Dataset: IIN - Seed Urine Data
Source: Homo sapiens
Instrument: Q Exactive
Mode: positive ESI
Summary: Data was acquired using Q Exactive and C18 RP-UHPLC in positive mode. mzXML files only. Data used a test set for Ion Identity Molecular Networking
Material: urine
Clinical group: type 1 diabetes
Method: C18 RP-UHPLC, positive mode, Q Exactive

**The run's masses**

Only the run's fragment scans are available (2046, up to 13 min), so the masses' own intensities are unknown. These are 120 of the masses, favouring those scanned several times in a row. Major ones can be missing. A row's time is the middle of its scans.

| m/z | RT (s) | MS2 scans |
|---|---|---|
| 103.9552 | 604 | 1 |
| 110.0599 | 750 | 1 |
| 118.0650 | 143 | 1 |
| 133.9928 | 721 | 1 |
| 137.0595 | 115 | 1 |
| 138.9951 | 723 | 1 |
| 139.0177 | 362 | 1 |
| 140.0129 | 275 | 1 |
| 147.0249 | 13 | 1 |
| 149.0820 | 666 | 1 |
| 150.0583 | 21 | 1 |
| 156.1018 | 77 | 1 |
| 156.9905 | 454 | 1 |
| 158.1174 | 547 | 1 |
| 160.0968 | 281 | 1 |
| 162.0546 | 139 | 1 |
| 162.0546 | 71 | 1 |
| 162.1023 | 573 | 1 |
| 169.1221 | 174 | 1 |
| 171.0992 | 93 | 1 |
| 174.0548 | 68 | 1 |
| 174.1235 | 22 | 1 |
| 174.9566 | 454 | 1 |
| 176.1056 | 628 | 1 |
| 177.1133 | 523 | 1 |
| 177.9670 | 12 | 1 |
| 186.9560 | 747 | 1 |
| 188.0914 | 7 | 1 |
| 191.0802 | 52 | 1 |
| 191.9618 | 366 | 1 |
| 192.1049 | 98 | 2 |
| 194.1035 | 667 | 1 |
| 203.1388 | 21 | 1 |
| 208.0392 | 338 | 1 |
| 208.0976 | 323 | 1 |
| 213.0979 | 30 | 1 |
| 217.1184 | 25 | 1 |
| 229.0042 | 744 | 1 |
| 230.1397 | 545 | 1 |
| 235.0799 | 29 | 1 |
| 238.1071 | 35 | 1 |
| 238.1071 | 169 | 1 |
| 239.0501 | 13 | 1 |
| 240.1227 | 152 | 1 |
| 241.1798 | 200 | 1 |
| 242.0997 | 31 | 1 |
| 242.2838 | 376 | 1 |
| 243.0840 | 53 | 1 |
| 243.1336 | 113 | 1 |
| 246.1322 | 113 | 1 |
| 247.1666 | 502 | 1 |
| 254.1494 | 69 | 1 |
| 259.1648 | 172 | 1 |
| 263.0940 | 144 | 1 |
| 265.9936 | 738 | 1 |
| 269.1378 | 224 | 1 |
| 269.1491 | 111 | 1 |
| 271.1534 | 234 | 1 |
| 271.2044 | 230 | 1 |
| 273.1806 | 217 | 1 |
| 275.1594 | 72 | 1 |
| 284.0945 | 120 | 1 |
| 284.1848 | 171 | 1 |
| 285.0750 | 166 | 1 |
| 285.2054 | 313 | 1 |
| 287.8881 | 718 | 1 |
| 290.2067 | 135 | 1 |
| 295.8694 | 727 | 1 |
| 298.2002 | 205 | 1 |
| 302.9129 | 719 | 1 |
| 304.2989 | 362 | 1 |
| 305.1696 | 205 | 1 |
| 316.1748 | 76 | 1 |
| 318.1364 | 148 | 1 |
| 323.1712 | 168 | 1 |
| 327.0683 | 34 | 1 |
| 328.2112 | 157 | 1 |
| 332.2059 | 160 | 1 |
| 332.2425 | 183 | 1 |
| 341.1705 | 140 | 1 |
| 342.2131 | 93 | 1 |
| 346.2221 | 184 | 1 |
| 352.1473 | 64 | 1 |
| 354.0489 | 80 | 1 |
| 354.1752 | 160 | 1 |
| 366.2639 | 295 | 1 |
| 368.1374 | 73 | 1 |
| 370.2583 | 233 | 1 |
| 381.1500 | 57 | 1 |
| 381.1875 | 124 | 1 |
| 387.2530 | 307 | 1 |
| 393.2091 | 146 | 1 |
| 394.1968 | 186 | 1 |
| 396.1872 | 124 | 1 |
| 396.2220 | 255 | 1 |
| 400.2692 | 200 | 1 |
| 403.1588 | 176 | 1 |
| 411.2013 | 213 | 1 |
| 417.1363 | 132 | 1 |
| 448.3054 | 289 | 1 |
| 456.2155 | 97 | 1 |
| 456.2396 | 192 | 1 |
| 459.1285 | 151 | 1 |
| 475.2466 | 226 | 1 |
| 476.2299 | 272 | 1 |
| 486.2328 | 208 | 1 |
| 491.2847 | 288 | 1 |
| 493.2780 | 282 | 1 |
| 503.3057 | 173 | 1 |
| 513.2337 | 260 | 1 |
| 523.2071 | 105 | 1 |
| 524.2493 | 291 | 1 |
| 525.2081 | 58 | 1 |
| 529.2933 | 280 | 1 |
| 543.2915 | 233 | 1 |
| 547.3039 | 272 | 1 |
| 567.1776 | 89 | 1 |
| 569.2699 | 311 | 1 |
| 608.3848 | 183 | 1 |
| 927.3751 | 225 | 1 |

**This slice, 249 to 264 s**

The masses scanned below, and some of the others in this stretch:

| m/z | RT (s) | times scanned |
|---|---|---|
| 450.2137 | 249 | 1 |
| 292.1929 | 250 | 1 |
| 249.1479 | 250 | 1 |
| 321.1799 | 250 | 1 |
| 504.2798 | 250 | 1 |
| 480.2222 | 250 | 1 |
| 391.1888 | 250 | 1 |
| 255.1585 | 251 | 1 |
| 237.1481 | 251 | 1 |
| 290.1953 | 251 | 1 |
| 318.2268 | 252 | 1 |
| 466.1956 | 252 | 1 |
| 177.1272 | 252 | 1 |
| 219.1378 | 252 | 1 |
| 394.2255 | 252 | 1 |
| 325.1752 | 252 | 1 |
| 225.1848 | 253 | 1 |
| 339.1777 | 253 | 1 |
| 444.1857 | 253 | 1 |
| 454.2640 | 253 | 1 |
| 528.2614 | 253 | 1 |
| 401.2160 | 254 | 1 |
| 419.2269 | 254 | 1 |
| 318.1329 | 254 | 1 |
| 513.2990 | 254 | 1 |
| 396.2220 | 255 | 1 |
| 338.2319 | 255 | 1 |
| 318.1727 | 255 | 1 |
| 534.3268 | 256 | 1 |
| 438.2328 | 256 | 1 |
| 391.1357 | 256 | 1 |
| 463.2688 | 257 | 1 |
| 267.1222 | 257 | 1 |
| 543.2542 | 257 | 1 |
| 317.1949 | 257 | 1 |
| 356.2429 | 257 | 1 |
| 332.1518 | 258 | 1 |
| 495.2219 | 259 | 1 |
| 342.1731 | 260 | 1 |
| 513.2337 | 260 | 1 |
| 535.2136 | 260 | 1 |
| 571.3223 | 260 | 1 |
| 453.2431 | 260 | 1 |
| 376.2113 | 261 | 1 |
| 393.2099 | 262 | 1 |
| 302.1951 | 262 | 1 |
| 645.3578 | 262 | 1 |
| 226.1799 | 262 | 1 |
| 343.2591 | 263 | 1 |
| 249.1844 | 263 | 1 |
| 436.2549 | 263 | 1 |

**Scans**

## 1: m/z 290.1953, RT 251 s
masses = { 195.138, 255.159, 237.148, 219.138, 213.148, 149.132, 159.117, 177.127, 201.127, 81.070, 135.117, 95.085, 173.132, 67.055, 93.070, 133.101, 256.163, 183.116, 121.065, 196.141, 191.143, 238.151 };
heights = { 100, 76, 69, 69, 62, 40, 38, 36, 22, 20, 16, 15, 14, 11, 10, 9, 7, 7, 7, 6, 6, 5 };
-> Likely formula C14H24O5 ([M+NH4]+, ion C14H28NO5+). Confidence 0.99.
Assigned peaks:
- 255.159: C14H23O4+ (H2O + NH3 lost)
- 237.148: C14H21O3+ (2 H2O + NH3 lost)
- 219.138: C14H19O2+
- 213.148: C12H21O3+ (C2H7NO2 lost)
- 201.127: C14H17O+
- 195.138: C12H19O2+
- 191.143: C13H19O+
- 177.127: C12H17O+
- 173.132: C13H17+
- 159.117: C12H15+
- 149.132: C11H17+
- 135.117: C10H15+
- 133.101: C10H13+
- 121.065: C8H9O+
- 95.085: C7H11+
- 93.070: C7H9+
- 81.070: C6H9+
- 67.055: C5H7+
Structure candidates for C14H24O5 [M+NH4]+, most likely first:
- 8-[5-(carboxymethyl)oxolan-2-yl]octanoic acid, O=C(O)CCCCCCCC1CCC(CC(=O)O)O1: 0.27
- other: 0.73

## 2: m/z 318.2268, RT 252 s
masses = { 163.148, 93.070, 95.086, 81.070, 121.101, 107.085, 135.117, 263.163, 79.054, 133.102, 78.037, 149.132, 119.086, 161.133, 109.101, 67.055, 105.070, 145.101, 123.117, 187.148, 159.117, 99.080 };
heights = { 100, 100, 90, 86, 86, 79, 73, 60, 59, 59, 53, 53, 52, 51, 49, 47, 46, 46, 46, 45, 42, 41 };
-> Likely formula C16H28O5 ([M+NH4]+, ion C16H32NO5+). Confidence 0.79.
Assigned peaks:
- 187.148: C14H19+
- 163.148: C12H19+
- 161.133: C12H17+
- 159.117: C12H15+
- 149.132: C11H17+
- 145.101: C11H13+
- 135.117: C10H15+
- 133.102: C10H13+
- 123.117: C9H15+
- 121.101: C9H13+
- 119.086: C9H11+
- 109.101: C8H13+
- 107.085: C8H11+
- 105.070: C8H9+
- 99.080: C6H11O+
- 95.086: C7H11+
- 93.070: C7H9+
- 81.070: C6H9+
- 79.054: C6H7+
- 67.055: C5H7+

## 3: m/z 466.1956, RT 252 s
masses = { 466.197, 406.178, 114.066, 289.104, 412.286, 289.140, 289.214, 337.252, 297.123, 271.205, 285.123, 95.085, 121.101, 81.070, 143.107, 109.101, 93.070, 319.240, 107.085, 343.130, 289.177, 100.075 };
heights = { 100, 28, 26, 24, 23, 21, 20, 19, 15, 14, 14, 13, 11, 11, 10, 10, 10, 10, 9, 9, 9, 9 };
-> By mass alone: 143.107 C8H15O2+, 121.101 C9H13+, 114.066 C4H8N3O+, 109.101 C8H13+, 107.085 C8H11+, 100.075 C5H10NO+, 95.085 C7H11+, 93.070 C7H9+, 81.070 C6H9+.

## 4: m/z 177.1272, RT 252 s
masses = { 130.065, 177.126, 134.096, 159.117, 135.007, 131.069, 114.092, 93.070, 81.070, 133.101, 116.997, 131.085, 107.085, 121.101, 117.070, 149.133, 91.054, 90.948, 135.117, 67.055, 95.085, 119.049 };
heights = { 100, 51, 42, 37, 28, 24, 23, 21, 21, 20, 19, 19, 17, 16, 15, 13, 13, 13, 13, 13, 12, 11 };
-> Composition C12H17O+; not identified further.

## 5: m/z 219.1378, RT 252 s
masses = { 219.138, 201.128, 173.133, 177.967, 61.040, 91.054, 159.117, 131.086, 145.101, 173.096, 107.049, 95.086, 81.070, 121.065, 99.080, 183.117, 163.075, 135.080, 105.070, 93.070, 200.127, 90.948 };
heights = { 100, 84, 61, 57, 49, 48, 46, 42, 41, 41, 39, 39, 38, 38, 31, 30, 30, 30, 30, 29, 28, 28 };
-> Neutral losses: H2O to 201.128, CH2O2 to 173.133, C2H6O to 173.096, C2H4O2 to 159.117. By mass alone: 173.133 C13H17+, 159.117 C12H15+, 145.101 C11H13+, 135.080 C9H11O+, 131.086 C10H11+, 121.065 C8H9O+, 107.049 C7H7O+, 105.070 C8H9+, 99.080 C6H11O+, 95.086 C7H11+, 93.070 C7H9+, 91.054 C7H7+, 81.070 C6H9+. Commonly read as 91.054 (benzyl or tropylium), though other structures fit.

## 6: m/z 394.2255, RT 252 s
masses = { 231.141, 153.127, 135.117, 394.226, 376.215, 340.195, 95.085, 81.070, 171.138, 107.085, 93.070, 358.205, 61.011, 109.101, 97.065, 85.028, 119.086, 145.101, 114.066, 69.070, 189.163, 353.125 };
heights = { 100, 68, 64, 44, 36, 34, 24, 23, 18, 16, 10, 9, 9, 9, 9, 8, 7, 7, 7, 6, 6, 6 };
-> Ion formula probably C18H36NO6S+. Confidence 0.63.
Assigned peaks:
- 394.226: C18H36NO6S+ precursor
- 376.215: C18H34NO5S+ (H2O lost)
- 358.205: C18H32NO4S+ (2 H2O lost)
- 340.195: C18H30NO3S+ (3 H2O lost)
- 231.141: C12H23O2S+
- 189.163: C14H21+
- 171.138: C10H19O2+
- 153.127: C10H17O+
- 145.101: C11H13+
- 135.117: C10H15+
- 119.086: C9H11+
- 109.101: C8H13+
- 107.085: C8H11+
- 97.065: C6H9O+
- 95.085: C7H11+
- 93.070: C7H9+
- 85.028: C4H5O2+
- 81.070: C6H9+
- 69.070: C5H9+
- 61.011: C2H5S+

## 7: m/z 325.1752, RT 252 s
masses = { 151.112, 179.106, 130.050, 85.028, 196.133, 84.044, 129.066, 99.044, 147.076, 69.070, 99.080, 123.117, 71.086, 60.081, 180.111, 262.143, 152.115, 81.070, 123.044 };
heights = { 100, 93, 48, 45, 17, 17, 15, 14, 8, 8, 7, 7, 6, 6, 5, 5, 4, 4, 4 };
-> Likely formula C16H24N2O5 ([M+H]+, ion C16H25N2O5+). Confidence 0.96. Likely class: Carboxylic acids and derivatives.
Assigned peaks:
- 262.143: C15H20NO3+ (CH5NO2 lost)
- 196.133: C11H18NO2+
- 179.106: C11H15O2+
- 151.112: C10H15O+
- 147.076: C5H11N2O3+
- 130.050: C5H8NO3+
- 129.066: C5H9N2O2+
- 123.117: C9H15+
- 123.044: C7H7O2+
- 99.080: C6H11O+
- 99.044: C5H7O2+
- 85.028: C4H5O2+
- 84.044: C4H6NO+
- 81.070: C6H9+
- 71.086: C5H11+
- 69.070: C5H9+
- 60.081: C3H10N+

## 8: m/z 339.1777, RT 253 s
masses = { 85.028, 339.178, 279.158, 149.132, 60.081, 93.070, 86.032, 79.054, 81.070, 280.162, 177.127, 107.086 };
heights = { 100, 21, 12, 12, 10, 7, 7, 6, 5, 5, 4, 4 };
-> Ion formula probably C16H28NaO6+. Confidence 0.63.
Assigned peaks:
- 339.178: C16H28NaO6+ precursor
- 279.158: C16H23O4+
- 177.127: C12H17O+
- 149.132: C11H17+
- 107.086: C8H11+
- 93.070: C7H9+
- 85.028: C4H5O2+
- 81.070: C6H9+
- 79.054: C6H7+

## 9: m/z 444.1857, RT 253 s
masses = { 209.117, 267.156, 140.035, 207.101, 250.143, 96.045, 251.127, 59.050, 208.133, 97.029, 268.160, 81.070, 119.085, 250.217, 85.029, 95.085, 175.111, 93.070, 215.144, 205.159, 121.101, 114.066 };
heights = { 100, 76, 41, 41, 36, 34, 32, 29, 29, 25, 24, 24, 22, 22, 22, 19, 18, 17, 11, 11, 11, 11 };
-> Ion formula probably C20H30NO10+. Confidence 0.63.
Assigned peaks:
- 251.127: C14H19O4+
- 250.217: C16H28NO+
- 250.143: C14H20NO3+
- 209.117: C12H17O3+
- 208.133: C12H18NO2+
- 207.101: C12H15O3+
- 205.159: C14H21O+
- 175.111: C12H15O+
- 140.035: C6H6NO3+
- 121.101: C9H13+
- 119.085: C9H11+
- 97.029: C5H5O2+
- 96.045: C5H6NO+
- 95.085: C7H11+
- 93.070: C7H9+
- 85.029: C4H5O2+
- 81.070: C6H9+
- 59.050: C3H7O+

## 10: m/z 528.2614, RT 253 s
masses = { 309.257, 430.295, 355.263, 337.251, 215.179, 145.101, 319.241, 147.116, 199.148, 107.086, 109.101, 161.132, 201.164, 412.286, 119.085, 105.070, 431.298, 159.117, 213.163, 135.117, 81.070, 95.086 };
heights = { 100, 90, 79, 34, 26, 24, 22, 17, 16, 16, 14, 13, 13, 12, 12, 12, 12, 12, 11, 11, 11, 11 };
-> Likely formula C26H41NO8S ([M+H]+, ion C26H42NO8S+). Confidence 0.83. Likely class: Steroids and steroid derivatives.
Assigned peaks:
- 430.295: C26H40NO4+ (H2O4S lost)
- 412.286: C23H42NO3S+
- 355.263: C24H35O2+
- 337.251: C24H33O+
- 319.241: C24H31+
- 309.257: C23H33+
- 215.179: C16H23+
- 213.163: C16H21+
- 201.164: C15H21+
- 199.148: C15H19+
- 161.132: C12H17+
- 159.117: C12H15+
- 147.116: C11H15+
- 145.101: C11H13+
- 135.117: C10H15+
- 119.085: C9H11+
- 109.101: C8H13+
- 107.086: C8H11+
- 105.070: C8H9+
- 95.086: C7H11+
- 81.070: C6H9+
Structure candidates for C26H41NO8S [M+H]+, most likely first:
- CC(CCC(=O)NCC(=O)O)C1CCC2C3CCC4CC(OS(=O)(=O)O)CCC4(C)C3CC(=O)C12C (in silico): 0.12
- other: 0.88

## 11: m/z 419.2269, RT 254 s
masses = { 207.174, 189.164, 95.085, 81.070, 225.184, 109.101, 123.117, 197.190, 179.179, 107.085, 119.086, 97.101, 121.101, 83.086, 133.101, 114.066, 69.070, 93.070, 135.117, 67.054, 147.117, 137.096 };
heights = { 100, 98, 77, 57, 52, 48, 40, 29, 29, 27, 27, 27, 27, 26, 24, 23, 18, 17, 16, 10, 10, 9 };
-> Likely formula C20H34O9 ([M+H]+, ion C20H35O9+). Confidence 0.85.
Assigned peaks:
- 225.184: C14H25O2+
- 207.174: C14H23O+
- 197.190: C13H25O+
- 189.164: C14H21+
- 179.179: C13H23+
- 147.117: C11H15+
- 137.096: C9H13O+
- 135.117: C10H15+
- 133.101: C10H13+
- 123.117: C9H15+
- 121.101: C9H13+
- 119.086: C9H11+
- 109.101: C8H13+
- 107.085: C8H11+
- 97.101: C7H13+
- 95.085: C7H11+
- 93.070: C7H9+
- 83.086: C6H11+
- 81.070: C6H9+
- 69.070: C5H9+
- 67.054: C5H7+

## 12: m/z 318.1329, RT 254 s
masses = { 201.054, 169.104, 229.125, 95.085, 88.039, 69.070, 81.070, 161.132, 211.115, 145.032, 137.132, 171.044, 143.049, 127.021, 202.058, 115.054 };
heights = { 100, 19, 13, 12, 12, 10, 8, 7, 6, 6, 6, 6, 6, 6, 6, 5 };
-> Ion formula probably C17H20NO5+. Confidence 0.53.
Assigned peaks:
- 201.054: C12H9O3+
- 171.044: C11H7O2+
- 161.132: C12H17+
- 143.049: C10H7O+
- 115.054: C9H7+
- 95.085: C7H11+
- 88.039: C3H6NO2+
- 81.070: C6H9+
- 69.070: C5H9+

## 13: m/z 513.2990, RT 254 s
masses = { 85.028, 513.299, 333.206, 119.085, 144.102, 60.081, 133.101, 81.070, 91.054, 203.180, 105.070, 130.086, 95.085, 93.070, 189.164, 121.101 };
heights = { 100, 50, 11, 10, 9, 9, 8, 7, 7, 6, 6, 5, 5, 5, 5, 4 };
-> Tentative formulas, best first: C26H45N2O6S+, score 0.59. Assuming C26H45N2O6S+: fragment formulas: 333.206 C20H29O4+, 203.180 C15H23+, 189.164 C14H21+, 144.102 C7H14NO2+, 133.101 C10H13+, 130.086 C6H12NO2+, 121.101 C9H13+, 119.085 C9H11+, 105.070 C8H9+, 95.085 C7H11+, 93.070 C7H9+, 91.054 C7H7+, 85.028 C4H5O2+, 81.070 C6H9+, 60.081 C3H10N+.

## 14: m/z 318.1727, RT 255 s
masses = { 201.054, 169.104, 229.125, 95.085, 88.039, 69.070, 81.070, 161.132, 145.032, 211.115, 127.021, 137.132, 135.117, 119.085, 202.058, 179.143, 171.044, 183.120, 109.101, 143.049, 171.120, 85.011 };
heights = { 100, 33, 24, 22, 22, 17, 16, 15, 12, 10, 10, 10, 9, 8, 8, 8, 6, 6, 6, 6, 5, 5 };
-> Likely formula C15H27NO4S ([M+H]+, ion C15H28NO4S+). Confidence 0.74. Likely class: Carboxylic acids and derivatives.
Assigned peaks:
- 229.125: C12H21O2S+ (C3H7NO2 lost)
- 211.115: C12H19OS+
- 183.120: C11H19S+
- 179.143: C12H19O+
- 171.120: C10H19S+
- 169.104: C10H17S+
- 161.132: C12H17+
- 145.032: C6H9O2S+
- 143.049: C10H7O+
- 137.132: C10H17+
- 135.117: C10H15+
- 127.021: C6H7OS+
- 119.085: C9H11+
- 109.101: C8H13+
- 95.085: C7H11+
- 88.039: C3H6NO2+
- 85.011: C4H5S+
- 81.070: C6H9+
- 69.070: C5H9+
Structure candidates for C15H27NO4S [M+H]+, most likely first:
- CCCCCCC=CCC(CC(=O)O)SCC(N)C(=O)O (in silico): 0.05
- CCCCCCCC1CC(SCC(N)C(=O)O)CC(=O)O1 (in silico): 0.05
- other: 0.90

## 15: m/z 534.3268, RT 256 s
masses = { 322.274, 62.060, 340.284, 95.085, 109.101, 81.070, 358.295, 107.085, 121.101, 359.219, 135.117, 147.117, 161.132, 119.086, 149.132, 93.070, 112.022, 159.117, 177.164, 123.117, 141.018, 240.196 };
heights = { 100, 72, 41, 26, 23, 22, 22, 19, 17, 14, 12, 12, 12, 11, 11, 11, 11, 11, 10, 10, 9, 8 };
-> Likely formula C26H47NO10 ([M+H]+, ion C26H48NO10+). Confidence 0.77.
Assigned peaks:
- 358.295: C20H40NO4+
- 340.284: C20H38NO3+
- 322.274: C20H36NO2+
- 240.196: C14H26NO2+
- 177.164: C13H21+
- 161.132: C12H17+
- 159.117: C12H15+
- 149.132: C11H17+
- 147.117: C11H15+
- 141.018: C6H5O4+
- 135.117: C10H15+
- 123.117: C9H15+
- 121.101: C9H13+
- 119.086: C9H11+
- 109.101: C8H13+
- 107.085: C8H11+
- 95.085: C7H11+
- 93.070: C7H9+
- 81.070: C6H9+
- 62.060: C2H8NO+

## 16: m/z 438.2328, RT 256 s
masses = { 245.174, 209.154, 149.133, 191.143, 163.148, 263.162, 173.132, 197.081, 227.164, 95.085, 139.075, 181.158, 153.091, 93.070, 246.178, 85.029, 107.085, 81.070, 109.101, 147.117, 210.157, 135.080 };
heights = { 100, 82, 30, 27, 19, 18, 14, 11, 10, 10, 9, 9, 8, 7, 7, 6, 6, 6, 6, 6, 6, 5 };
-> Likely formula C19H32O10 ([M+NH4]+, ion C19H36NO10+). Confidence 0.98.
Assigned peaks:
- 245.174: C13H25O4+
- 227.164: C13H23O3+
- 209.154: C13H21O2+
- 197.081: C10H13O4+
- 191.143: C13H19O+
- 181.158: C12H21O+
- 173.132: C13H17+
- 163.148: C12H19+
- 153.091: C9H13O2+
- 149.133: C11H17+
- 147.117: C11H15+
- 139.075: C8H11O2+
- 135.080: C9H11O+
- 109.101: C8H13+
- 107.085: C8H11+
- 95.085: C7H11+
- 93.070: C7H9+
- 85.029: C4H5O2+
- 81.070: C6H9+

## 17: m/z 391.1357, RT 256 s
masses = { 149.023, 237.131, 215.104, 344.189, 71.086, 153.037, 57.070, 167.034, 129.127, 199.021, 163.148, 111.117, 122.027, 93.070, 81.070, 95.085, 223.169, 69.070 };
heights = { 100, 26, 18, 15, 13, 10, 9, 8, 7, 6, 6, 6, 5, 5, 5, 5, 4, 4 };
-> Likely formula C18H24O8 ([M+Na]+, ion C18H24NaO8+). Confidence 0.94. Likely class: Organooxygen compounds.
Assigned peaks:
- 223.169: C14H23O2+
- 215.104: C12H16NaO2+
- 199.021: C6H8NaO6+
- 167.034: C8H7O4+
- 163.148: C12H19+
- 149.023: C8H5O3+
- 129.127: C8H17O+
- 111.117: C8H15+
- 95.085: C7H11+
- 93.070: C7H9+
- 81.070: C6H9+
- 71.086: C5H11+
- 69.070: C5H9+
- 57.070: C4H9+

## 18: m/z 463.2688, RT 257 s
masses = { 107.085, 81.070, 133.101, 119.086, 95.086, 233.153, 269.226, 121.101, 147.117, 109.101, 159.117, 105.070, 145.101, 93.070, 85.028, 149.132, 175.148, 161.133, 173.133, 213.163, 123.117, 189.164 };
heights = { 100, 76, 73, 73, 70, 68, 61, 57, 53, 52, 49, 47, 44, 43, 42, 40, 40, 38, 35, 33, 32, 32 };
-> Ion formula probably C26H39O7+. Confidence 0.59.
Assigned peaks:
- 269.226: C20H29+
- 233.153: C15H21O2+
- 213.163: C16H21+
- 189.164: C14H21+
- 175.148: C13H19+
- 173.133: C13H17+
- 161.133: C12H17+
- 159.117: C12H15+
- 149.132: C11H17+
- 147.117: C11H15+
- 145.101: C11H13+
- 133.101: C10H13+
- 123.117: C9H15+
- 121.101: C9H13+
- 119.086: C9H11+
- 109.101: C8H13+
- 107.085: C8H11+
- 105.070: C8H9+
- 95.086: C7H11+
- 93.070: C7H9+
- 85.028: C4H5O2+
- 81.070: C6H9+

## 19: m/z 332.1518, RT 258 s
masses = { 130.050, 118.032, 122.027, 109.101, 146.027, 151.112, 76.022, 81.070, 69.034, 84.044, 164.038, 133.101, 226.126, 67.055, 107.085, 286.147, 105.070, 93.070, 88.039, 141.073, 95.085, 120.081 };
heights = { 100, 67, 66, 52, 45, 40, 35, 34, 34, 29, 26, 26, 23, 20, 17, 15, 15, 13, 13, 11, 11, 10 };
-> Likely formula C15H25NO5S ([M+H]+, ion C15H26NO5S+). Confidence 0.98. Likely class: Carboxylic acids and derivatives.
Assigned peaks:
- 286.147: C14H24NO3S+ (CH2O2 lost)
- 226.126: C12H20NOS+
- 164.038: C5H10NO3S+
- 151.112: C10H15O+
- 146.027: C5H8NO2S+
- 141.073: C8H13S+
- 133.101: C10H13+
- 130.050: C5H8NO3+
- 122.027: C3H8NO2S+
- 120.081: C8H10N+
- 118.032: C4H8NOS+
- 109.101: C8H13+
- 107.085: C8H11+
- 105.070: C8H9+
- 95.085: C7H11+
- 93.070: C7H9+
- 88.039: C3H6NO2+
- 84.044: C4H6NO+
- 81.070: C6H9+
- 76.022: C2H6NS+
- 69.034: C4H5O+
- 67.055: C5H7+

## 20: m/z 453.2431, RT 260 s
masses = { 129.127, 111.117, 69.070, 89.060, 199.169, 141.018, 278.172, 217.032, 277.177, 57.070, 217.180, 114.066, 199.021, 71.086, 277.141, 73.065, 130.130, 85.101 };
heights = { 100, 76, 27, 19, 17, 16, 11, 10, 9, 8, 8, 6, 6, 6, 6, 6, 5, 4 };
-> By mass alone: 141.018 C6H5O4+, 129.127 C8H17O+, 114.066 C4H8N3O+, 111.117 C8H15+, 89.060 C4H9O2+, 73.065 C4H9O+, 71.086 C5H11+, 69.070 C5H9+, 57.070 C4H9+. Commonly read as 89.060 (polyethylene glycol unit), though other structures fit.

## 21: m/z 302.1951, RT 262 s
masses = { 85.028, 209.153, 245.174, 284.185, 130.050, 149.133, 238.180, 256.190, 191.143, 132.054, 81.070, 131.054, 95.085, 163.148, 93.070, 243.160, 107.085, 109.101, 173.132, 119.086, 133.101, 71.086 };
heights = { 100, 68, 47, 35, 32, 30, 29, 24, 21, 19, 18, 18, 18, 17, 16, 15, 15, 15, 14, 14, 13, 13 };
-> Likely formula C15H27NO5 ([M+H]+, ion C15H28NO5+). Confidence 0.81.
Assigned peaks:
- 284.185: C15H26NO4+ (H2O lost)
- 256.190: C14H26NO3+ (CH2O2 lost)
- 245.174: C13H25O4+ (C2H3NO lost)
- 243.160: C13H23O4+ (C2H5NO lost)
- 238.180: C14H24NO2+ (CH2O2 + H2O lost)
- 209.153: C13H21O2+ (C2H7NO3 lost)
- 191.143: C13H19O+
- 173.132: C13H17+
- 163.148: C12H19+
- 149.133: C11H17+
- 133.101: C10H13+
- 130.050: C5H8NO3+
- 119.086: C9H11+
- 109.101: C8H13+
- 107.085: C8H11+
- 95.085: C7H11+
- 93.070: C7H9+
- 85.028: C4H5O2+
- 81.070: C6H9+
- 71.086: C5H11+
Structure candidates for C15H27NO5 [M+H]+, most likely first:
- O=C(O)CCCCCCCCCCCC(=O)NCC(=O)O (in silico): 0.22
- other: 0.78

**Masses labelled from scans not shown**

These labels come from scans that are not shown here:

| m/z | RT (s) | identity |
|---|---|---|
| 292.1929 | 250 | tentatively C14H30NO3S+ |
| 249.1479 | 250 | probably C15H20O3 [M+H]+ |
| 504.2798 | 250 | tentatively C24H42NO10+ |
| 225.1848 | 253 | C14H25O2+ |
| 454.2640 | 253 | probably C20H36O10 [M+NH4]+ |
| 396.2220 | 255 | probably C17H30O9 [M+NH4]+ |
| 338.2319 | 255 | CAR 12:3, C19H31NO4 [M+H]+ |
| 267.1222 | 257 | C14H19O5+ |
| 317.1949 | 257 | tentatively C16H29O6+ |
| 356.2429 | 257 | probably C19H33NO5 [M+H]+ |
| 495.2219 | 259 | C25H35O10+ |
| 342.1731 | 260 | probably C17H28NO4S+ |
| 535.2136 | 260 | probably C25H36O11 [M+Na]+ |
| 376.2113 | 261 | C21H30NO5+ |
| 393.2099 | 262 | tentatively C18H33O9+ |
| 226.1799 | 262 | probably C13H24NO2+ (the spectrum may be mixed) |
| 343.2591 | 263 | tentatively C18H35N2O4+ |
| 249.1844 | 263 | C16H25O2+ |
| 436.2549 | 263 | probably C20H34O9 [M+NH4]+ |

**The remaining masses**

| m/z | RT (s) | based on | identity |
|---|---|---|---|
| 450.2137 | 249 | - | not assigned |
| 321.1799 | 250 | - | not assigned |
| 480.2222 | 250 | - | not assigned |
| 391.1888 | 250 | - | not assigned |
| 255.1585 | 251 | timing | probably [M+H-H2O]+ of the molecule that gives 290.1953 (C14H24O5) |
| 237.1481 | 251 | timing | probably [M+H-2H2O]+ of the molecule that gives 290.1953 (C14H24O5) |
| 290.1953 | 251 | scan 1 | probably C14H24O5 [M+NH4]+ |
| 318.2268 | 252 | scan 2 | probably C16H28O5 [M+NH4]+ |
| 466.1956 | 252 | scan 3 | not assigned |
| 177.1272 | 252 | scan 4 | probably C12H17O+ |
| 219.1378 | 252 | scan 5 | not assigned |
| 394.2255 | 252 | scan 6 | tentatively C18H36NO6S+ |
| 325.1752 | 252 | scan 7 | probably C16H24N2O5 [M+H]+ |
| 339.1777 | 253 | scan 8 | tentatively C16H28NaO6+ |
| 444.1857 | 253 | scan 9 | tentatively C20H30NO10+ |
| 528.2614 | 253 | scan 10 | probably C26H41NO8S [M+H]+ |
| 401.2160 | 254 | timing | probably [M+H-H2O]+ of the molecule that gives 419.2269 (C20H34O9) |
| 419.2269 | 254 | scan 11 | probably C20H34O9 [M+H]+ |
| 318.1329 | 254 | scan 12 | tentatively C17H20NO5+ |
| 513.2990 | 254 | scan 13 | not assigned |
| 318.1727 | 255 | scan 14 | probably C15H27NO4S [M+H]+ |
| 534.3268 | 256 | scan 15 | probably C26H47NO10 [M+H]+ |
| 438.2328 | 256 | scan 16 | probably C19H32O10 [M+NH4]+ |
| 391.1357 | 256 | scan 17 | probably C18H24O8 [M+Na]+ |
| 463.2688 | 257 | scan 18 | tentatively C26H39O7+ |
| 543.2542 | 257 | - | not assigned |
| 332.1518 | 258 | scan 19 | probably C15H25NO5S [M+H]+ |
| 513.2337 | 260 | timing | probably [M+H]+ of the molecule that gives 535.2136 (C25H36O11) |
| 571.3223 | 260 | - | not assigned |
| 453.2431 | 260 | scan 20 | not assigned |
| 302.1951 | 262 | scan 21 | probably C15H27NO5 [M+H]+ |
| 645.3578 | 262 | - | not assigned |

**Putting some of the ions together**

- At 251 s, 3 masses probably come from one molecule, C14H24O5: 290.1953 [M+NH4]+, 255.1585 [M+H-H2O]+ and 237.1481 [M+H-2H2O]+.
- At 254 s, 2 masses probably come from one molecule, C20H34O9: 419.2269 [M+H]+ and 401.2160 [M+H-H2O]+.
- At 260 s, 2 masses probably come from one molecule, C25H36O11: 535.2136 [M+Na]+ and 513.2337 [M+H]+.